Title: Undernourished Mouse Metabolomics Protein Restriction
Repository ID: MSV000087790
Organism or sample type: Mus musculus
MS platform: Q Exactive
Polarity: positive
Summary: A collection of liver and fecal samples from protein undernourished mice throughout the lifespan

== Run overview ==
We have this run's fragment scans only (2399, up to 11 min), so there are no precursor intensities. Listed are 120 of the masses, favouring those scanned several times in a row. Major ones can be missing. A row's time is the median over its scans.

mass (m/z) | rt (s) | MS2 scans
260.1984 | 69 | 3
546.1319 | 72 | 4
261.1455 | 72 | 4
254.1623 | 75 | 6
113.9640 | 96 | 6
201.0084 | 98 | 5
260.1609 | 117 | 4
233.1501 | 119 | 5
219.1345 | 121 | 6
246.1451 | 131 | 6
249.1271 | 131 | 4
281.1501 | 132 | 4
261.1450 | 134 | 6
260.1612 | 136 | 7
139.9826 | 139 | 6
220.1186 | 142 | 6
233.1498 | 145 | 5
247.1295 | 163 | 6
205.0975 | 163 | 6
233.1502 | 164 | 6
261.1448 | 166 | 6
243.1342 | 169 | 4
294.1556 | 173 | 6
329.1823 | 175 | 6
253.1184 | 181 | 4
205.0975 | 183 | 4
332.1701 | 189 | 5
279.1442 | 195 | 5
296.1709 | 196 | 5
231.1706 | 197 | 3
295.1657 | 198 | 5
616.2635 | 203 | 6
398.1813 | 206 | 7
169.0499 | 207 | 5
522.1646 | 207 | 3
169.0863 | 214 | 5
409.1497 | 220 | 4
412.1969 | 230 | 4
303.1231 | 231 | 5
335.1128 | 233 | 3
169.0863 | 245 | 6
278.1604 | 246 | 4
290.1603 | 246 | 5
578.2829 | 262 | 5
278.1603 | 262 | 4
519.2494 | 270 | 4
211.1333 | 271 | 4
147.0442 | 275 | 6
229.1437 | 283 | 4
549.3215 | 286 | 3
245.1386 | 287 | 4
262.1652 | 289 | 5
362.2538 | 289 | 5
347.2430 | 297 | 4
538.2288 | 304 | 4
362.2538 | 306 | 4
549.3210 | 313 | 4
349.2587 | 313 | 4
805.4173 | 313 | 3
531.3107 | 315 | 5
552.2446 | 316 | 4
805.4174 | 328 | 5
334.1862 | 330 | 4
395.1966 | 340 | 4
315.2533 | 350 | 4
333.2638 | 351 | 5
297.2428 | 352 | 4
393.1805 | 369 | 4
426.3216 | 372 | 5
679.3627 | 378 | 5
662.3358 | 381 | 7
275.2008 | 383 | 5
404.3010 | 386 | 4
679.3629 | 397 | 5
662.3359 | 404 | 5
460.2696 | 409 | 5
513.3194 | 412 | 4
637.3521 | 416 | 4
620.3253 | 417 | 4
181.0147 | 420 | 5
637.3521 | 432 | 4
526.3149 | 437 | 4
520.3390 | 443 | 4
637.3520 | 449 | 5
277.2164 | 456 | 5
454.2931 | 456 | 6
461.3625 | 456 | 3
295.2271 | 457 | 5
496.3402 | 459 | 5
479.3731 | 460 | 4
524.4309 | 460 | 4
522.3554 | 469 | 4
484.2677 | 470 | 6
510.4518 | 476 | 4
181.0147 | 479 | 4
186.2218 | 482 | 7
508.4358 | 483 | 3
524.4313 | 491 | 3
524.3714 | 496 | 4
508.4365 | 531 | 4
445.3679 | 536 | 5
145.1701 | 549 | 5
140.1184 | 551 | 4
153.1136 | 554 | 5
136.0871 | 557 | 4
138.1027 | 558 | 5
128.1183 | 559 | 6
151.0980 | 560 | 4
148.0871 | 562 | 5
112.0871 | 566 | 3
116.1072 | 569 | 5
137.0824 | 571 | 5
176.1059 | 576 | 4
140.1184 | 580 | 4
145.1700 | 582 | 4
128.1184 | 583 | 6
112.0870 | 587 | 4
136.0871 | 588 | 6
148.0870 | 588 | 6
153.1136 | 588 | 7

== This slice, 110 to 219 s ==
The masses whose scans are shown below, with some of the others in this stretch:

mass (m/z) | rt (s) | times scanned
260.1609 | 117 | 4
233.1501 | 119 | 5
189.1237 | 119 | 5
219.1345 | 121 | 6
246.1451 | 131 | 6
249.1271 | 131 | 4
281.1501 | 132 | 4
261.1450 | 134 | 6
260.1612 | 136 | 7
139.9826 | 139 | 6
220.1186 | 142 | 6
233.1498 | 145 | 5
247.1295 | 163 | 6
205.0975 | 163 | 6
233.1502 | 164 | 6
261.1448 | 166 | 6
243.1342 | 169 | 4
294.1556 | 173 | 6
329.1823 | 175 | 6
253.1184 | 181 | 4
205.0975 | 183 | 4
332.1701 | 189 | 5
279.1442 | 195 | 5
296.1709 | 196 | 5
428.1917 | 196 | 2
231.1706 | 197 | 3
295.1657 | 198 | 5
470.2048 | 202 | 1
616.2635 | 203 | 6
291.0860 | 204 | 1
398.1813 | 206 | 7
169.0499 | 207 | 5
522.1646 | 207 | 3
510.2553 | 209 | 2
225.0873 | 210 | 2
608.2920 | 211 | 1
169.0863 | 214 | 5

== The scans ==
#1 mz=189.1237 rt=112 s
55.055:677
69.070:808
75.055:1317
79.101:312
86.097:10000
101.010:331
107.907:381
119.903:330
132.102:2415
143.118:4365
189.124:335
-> C8H17N2O3+; most likely C8H16N2O3 as [M+H]+. No structure assigned. Class: Carboxylic acids and derivatives.
Possible structures for C8H16N2O3 [M+H]+ (probability): 0.15 Gly-Ile, CCC(C)C(NC(=O)CN)C(=O)O | 0.12 Gly-Leu, CC(C)CC(NC(=O)CN)C(=O)O | 0.73 other
Assigned peaks: 55.055 C4H7+ | 69.070 C5H9+ | 75.055 C2H7N2O+ | 86.097 C5H12N+ | 132.102 C6H14NO2+ (loss of C2H3NO) | 143.118 C7H15N2O+ (loss of CH2O2) | 189.124 precursor

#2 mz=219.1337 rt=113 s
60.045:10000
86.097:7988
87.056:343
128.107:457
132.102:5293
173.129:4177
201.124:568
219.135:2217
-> [M+H]+ of Serylleucine (C9H18N2O4); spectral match. CC(C)CC(NC(=O)C(N)CO)C(=O)O Regioisomers cannot be ruled out by MS2.
Assigned peaks: 60.045 C2H6NO+ | 86.097 C5H12N+ | 87.056 C3H7N2O+ | 128.107 C7H14NO+ (loss of C2H5NO3) | 132.102 C6H14NO2+ (loss of C3H5NO2) | 173.129 C8H17N2O2+ (loss of CH2O2) | 201.124 C9H17N2O3+ (loss of H2O) | 219.135 precursor

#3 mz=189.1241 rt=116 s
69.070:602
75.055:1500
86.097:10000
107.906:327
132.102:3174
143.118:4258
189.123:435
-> C8H17N2O3+; most likely C8H16N2O3 as [M+H]+. No structure assigned.
Possible structures for C8H16N2O3 [M+H]+ (probability): 0.16 Gly-Ile, CCC(C)C(NC(=O)CN)C(=O)O | 0.12 Gly-Leu, CC(C)CC(NC(=O)CN)C(=O)O | 0.72 other
Assigned peaks: 69.070 C5H9+ | 75.055 C2H7N2O+ | 86.097 C5H12N+ | 132.102 C6H14NO2+ (loss of C2H3NO) | 143.118 C7H15N2O+ (loss of CH2O2) | 189.123 precursor

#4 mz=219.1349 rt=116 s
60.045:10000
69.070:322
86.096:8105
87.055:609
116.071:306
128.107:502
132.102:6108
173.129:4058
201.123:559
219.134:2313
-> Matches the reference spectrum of Serylleucine. Formula C9H18N2O4, ion [M+H]+, structure NC(CO)C(=O)NC(CC(C)C)C(=O)O. Stereochemistry is not determined.
Assigned peaks: 60.045 C2H6NO+ | 86.096 C5H12N+ | 87.055 C3H7N2O+ | 128.107 C7H14NO+ (loss of C2H5NO3) | 132.102 C6H14NO2+ (loss of C3H5NO2) | 173.129 C8H17N2O2+ (loss of CH2O2) | 201.123 C9H17N2O3+ (loss of H2O) | 219.134 precursor

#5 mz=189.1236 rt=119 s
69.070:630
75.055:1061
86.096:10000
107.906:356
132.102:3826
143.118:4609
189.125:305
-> C8H17N2O3+; most likely C8H16N2O3 as [M+H]+. No structure assigned.
Possible structures for C8H16N2O3 [M+H]+ (probability): 0.16 Gly-Ile, CCC(C)C(NC(=O)CN)C(=O)O | 0.12 Gly-Leu, CC(C)CC(NC(=O)CN)C(=O)O | 0.72 other
Assigned peaks: 69.070 C5H9+ | 75.055 C2H7N2O+ | 86.096 C5H12N+ | 132.102 C6H14NO2+ (loss of C2H3NO) | 143.118 C7H15N2O+ (loss of CH2O2) | 189.125 precursor

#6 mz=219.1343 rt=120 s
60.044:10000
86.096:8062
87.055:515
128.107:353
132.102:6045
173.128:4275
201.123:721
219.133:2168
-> [M+H]+, C9H18N2O4, CC(C)CC(NC(=O)C(N)CO)C(=O)O, Serylleucine [level 2] Stereochemistry is not determined.
Assigned peaks: 60.044 C2H6NO+ | 86.096 C5H12N+ | 87.055 C3H7N2O+ | 128.107 C7H14NO+ (loss of C2H5NO3) | 132.102 C6H14NO2+ (loss of C3H5NO2) | 173.128 C8H17N2O2+ (loss of CH2O2) | 201.123 C9H17N2O3+ (loss of H2O) | 219.133 precursor

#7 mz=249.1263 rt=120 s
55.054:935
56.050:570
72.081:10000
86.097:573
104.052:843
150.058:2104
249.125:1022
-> [M+H]+ of C10H20N2O3S; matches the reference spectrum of CSCCC(NC(=O)C(N)C(C)C)C(=O)O.
Assigned peaks: 55.054 C4H7+ | 56.050 C3H6N+ | 72.081 C4H10N+ valine immonium | 86.097 C5H12N+ | 104.052 C4H10NS+ | 150.058 C5H12NO2S+ (*NC(CCSC)C(=O)O) | 249.125 precursor

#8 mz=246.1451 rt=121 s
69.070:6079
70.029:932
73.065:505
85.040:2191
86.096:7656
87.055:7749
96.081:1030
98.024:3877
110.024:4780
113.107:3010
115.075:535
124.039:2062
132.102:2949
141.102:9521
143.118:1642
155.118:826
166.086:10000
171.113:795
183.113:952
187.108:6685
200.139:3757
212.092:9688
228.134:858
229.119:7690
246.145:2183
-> C10H20N3O4+; most likely C10H19N3O4 as [M+H]+. No structure assigned.
Possible structures for C10H19N3O4 [M+H]+ (probability): 0.18 Asparaginyl-Isoleucine, CCC(C)C(NC(=O)C(N)CC(N)=O)C(=O)O | 0.04 Asn-Leu, CC(C)CC(NC(=O)C(N)CC(N)=O)C(=O)O | 0.78 other
Assigned peaks: 69.070 C5H9+ | 70.029 C3H4NO+ | 73.065 C4H9O+ | 85.040 C3H5N2O+ | 86.096 C5H12N+ | 87.055 C3H7N2O+ | 96.081 C6H10N+ | 98.024 C4H4NO2+ | 110.024 C5H4NO2+ | 113.107 C6H13N2+ | 115.075 C6H11O2+ | 124.039 C6H6NO2+ | 132.102 C6H14NO2+ | 141.102 C7H13N2O+ | 143.118 C7H15N2O+ | 155.118 C8H15N2O+ (loss of C2H5NO3) | 166.086 C9H12NO2+ | 171.113 C8H15N2O2+ (loss of C2H5NO2) | 183.113 C9H15N2O2+ (loss of CH5NO2) | 187.108 C8H15N2O3+ (loss of C2H5NO) | 200.139 C9H18N3O2+ (loss of CH2O2) | 228.134 C10H18N3O3+ (loss of H2O) | 229.119 C10H17N2O4+ (loss of NH3) | 246.145 precursor

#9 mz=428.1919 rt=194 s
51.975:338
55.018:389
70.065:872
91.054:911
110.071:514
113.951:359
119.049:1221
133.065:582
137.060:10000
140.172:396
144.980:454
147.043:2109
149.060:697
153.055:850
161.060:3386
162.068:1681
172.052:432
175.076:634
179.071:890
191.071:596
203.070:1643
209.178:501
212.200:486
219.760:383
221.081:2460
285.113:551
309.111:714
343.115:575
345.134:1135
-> C20H30NO9+; most likely C20H26O9 as [M+NH4]+. No structure assigned.
Possible structures for C20H26O9 [M+NH4]+ (probability): 0.49 COc1cc(C(O)C(CO)Oc2ccc(C(O)C(O)CO)cc2OC)ccc1O | 0.51 other
Assigned peaks: 91.054 C7H7+ | 119.049 C8H7O+ | 133.065 C9H9O+ | 137.060 C8H9O2+ | 147.043 C9H7O2+ | 149.060 C9H9O2+ | 153.055 C8H9O3+ | 161.060 C10H9O2+ | 162.068 C10H10O2+• | 175.076 C11H11O2+ | 179.071 C10H11O3+ | 191.071 C11H11O3+ | 203.070 C12H11O3+ | 221.081 C12H13O4+ | 285.113 C17H17O4+ | 309.111 C19H17O4+ | 345.134 C19H21O6+

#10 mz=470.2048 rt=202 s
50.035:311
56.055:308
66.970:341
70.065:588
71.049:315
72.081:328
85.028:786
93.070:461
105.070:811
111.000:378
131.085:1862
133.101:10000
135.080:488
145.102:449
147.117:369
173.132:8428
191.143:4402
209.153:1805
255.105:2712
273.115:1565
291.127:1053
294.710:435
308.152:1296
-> Mass differences fit C6H10O5 to 308.152. Fragments with one fitting formula: 173.132 C13H17+, 133.101 C10H13+, 131.085 C10H11+, 105.070 C8H9+, 85.028 C4H5O2+, 70.065 C4H8N+.

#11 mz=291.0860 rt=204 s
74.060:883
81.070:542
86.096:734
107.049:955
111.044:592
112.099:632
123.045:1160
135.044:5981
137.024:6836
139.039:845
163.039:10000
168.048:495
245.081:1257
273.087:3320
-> Ion formula C15H15O6+; adduct and structure open.
Assigned peaks: 81.070 C6H9+ | 107.049 C7H7O+ | 111.044 C6H7O2+ | 123.045 C7H7O2+ | 135.044 C8H7O2+ | 137.024 C7H5O3+ | 139.039 C7H7O3+ | 163.039 C9H7O3+ | 245.081 C14H13O4+ (loss of CH2O2)

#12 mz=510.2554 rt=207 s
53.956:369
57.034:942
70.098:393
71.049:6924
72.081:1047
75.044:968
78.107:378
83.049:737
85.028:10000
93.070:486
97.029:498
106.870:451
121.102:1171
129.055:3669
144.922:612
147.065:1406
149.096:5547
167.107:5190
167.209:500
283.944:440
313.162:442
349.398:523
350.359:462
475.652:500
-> C22H40NO12+; most likely C22H36O12 as [M+NH4]+. No structure assigned.
Assigned peaks: 57.034 C3H5O+ | 71.049 C4H7O+ | 75.044 C3H7O2+ | 83.049 C5H7O+ | 85.028 C4H5O2+ | 93.070 C7H9+ | 97.029 C5H5O2+ | 121.102 C9H13+ | 129.055 C6H9O3+ | 147.065 C6H11O4+ | 149.096 C10H13O+ | 167.107 C10H15O2+

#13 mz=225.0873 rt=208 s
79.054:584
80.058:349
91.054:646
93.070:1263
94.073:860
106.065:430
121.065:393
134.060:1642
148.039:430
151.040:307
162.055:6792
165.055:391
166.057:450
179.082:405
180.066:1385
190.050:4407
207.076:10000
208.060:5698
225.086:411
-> Ion formula C10H13N2O4+; adduct and structure open.
Assigned peaks: 79.054 C6H7+ | 91.054 C7H7+ | 93.070 C7H9+ | 106.065 C7H8N+ | 134.060 C8H8NO+ (loss of C2H5NO3) | 148.039 C8H6NO2+ (loss of C2H7NO2) | 162.055 C9H8NO2+ (loss of CH5NO2) | 179.082 C9H11N2O2+ (loss of CH2O2) | 180.066 C9H10NO3+ (loss of CH3NO) | 190.050 C10H8NO3+ (loss of H2O + NH3) | 207.076 C10H11N2O3+ (loss of H2O) | 208.060 C10H10NO4+ (loss of NH3) | 225.086 precursor

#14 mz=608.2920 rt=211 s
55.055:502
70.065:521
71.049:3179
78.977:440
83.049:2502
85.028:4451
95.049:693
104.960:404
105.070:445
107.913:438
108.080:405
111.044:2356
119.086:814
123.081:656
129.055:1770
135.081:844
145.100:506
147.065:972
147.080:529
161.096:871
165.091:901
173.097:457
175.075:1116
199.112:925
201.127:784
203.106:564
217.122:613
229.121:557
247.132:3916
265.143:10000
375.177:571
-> Ion formula C27H46NO14+; adduct and structure open.
Assigned peaks: 55.055 C4H7+ | 71.049 C4H7O+ | 83.049 C5H7O+ | 85.028 C4H5O2+ | 95.049 C6H7O+ | 105.070 C8H9+ | 111.044 C6H7O2+ | 119.086 C9H11+ | 123.081 C8H11O+ | 129.055 C6H9O3+ | 135.081 C9H11O+ | 147.065 C6H11O4+ | 147.080 C10H11O+ | 161.096 C11H13O+ | 165.091 C10H13O2+ | 173.097 C12H13O+ | 175.075 C11H11O2+ | 199.112 C14H15O+ | 201.127 C14H17O+ | 203.106 C13H15O2+ | 217.122 C14H17O2+ | 247.132 C15H19O3+ | 265.143 C15H21O4+

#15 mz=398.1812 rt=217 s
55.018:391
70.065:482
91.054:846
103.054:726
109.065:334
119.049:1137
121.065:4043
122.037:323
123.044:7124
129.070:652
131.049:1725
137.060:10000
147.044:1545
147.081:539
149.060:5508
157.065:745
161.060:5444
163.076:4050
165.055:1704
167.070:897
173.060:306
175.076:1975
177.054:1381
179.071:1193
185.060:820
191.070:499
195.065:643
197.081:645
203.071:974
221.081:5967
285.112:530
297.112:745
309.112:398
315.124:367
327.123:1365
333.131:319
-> C19H28NO8+; most likely C19H24O8 as [M+NH4]+. No structure assigned.
Assigned peaks: 91.054 C7H7+ | 103.054 C8H7+ | 119.049 C8H7O+ | 121.065 C8H9O+ | 123.044 C7H7O2+ | 129.070 C10H9+ | 131.049 C9H7O+ | 137.060 C8H9O2+ | 147.044 C9H7O2+ | 147.081 C10H11O+ | 149.060 C9H9O2+ | 157.065 C11H9O+ | 161.060 C10H9O2+ | 163.076 C10H11O2+ | 165.055 C9H9O3+ | 167.070 C9H11O3+ | 175.076 C11H11O2+ | 177.054 C10H9O3+ | 179.071 C10H11O3+ | 185.060 C12H9O2+ | 191.070 C11H11O3+ | 195.065 C10H11O4+ | 197.081 C10H13O4+ | 203.071 C12H11O3+ | 221.081 C12H13O4+ | 285.112 C17H17O4+ | 297.112 C18H17O4+ | 327.123 C19H19O5+

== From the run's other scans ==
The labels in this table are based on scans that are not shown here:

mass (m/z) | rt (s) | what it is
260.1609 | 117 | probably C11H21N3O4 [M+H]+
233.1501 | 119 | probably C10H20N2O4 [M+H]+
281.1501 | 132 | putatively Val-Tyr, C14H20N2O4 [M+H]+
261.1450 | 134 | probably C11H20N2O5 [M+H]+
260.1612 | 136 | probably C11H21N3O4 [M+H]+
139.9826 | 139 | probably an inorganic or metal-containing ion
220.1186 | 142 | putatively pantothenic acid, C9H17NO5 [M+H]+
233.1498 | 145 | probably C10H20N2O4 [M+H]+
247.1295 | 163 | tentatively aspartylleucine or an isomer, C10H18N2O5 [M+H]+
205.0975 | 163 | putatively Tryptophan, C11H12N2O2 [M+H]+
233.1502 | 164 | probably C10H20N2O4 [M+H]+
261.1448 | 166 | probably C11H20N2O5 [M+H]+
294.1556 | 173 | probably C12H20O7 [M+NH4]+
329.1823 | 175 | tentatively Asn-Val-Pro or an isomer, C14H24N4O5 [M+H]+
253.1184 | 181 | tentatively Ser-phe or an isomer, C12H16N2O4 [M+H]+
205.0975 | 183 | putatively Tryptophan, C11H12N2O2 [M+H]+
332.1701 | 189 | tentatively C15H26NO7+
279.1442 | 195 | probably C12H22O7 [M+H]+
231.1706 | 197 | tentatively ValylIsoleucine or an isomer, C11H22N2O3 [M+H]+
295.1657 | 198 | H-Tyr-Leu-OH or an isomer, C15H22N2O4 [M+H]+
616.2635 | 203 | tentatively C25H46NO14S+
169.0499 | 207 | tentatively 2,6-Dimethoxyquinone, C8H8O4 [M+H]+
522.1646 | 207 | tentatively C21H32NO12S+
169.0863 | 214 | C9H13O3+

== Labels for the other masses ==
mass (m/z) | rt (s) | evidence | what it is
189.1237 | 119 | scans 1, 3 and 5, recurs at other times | probably C8H16N2O3 [M+H]+ (perhaps background, or a peak's tail)
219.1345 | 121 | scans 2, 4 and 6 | putatively Serylleucine or an isomer, C9H18N2O4 [M+H]+
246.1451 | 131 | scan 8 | probably C10H19N3O4 [M+H]+
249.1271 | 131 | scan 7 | putatively CSCCC(NC(=O)C(N)C(C)C)C(=O)O, C10H20N2O3S [M+H]+
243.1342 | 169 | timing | probably [M+H-H2O]+ of the molecule that gives 261.1448 (C11H20N2O5)
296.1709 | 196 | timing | probably [M+NH4]+ of the molecule that gives 279.1442 (C12H22O7)
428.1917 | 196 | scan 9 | probably C20H26O9 [M+NH4]+
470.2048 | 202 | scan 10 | no label
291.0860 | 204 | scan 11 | C15H15O6+
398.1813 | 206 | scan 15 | probably C19H24O8 [M+NH4]+
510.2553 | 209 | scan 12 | probably C22H36O12 [M+NH4]+
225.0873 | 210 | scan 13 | C10H13N2O4+
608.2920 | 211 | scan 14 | C27H46NO14+

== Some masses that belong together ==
- At 166 s, 2 masses probably come from one molecule, C11H20N2O5: 261.1448 [M+H]+ and 243.1342 [M+H-H2O]+.
- At 195 s, 2 masses probably come from one molecule, C12H22O7: 279.1442 [M+H]+ and 296.1709 [M+NH4]+.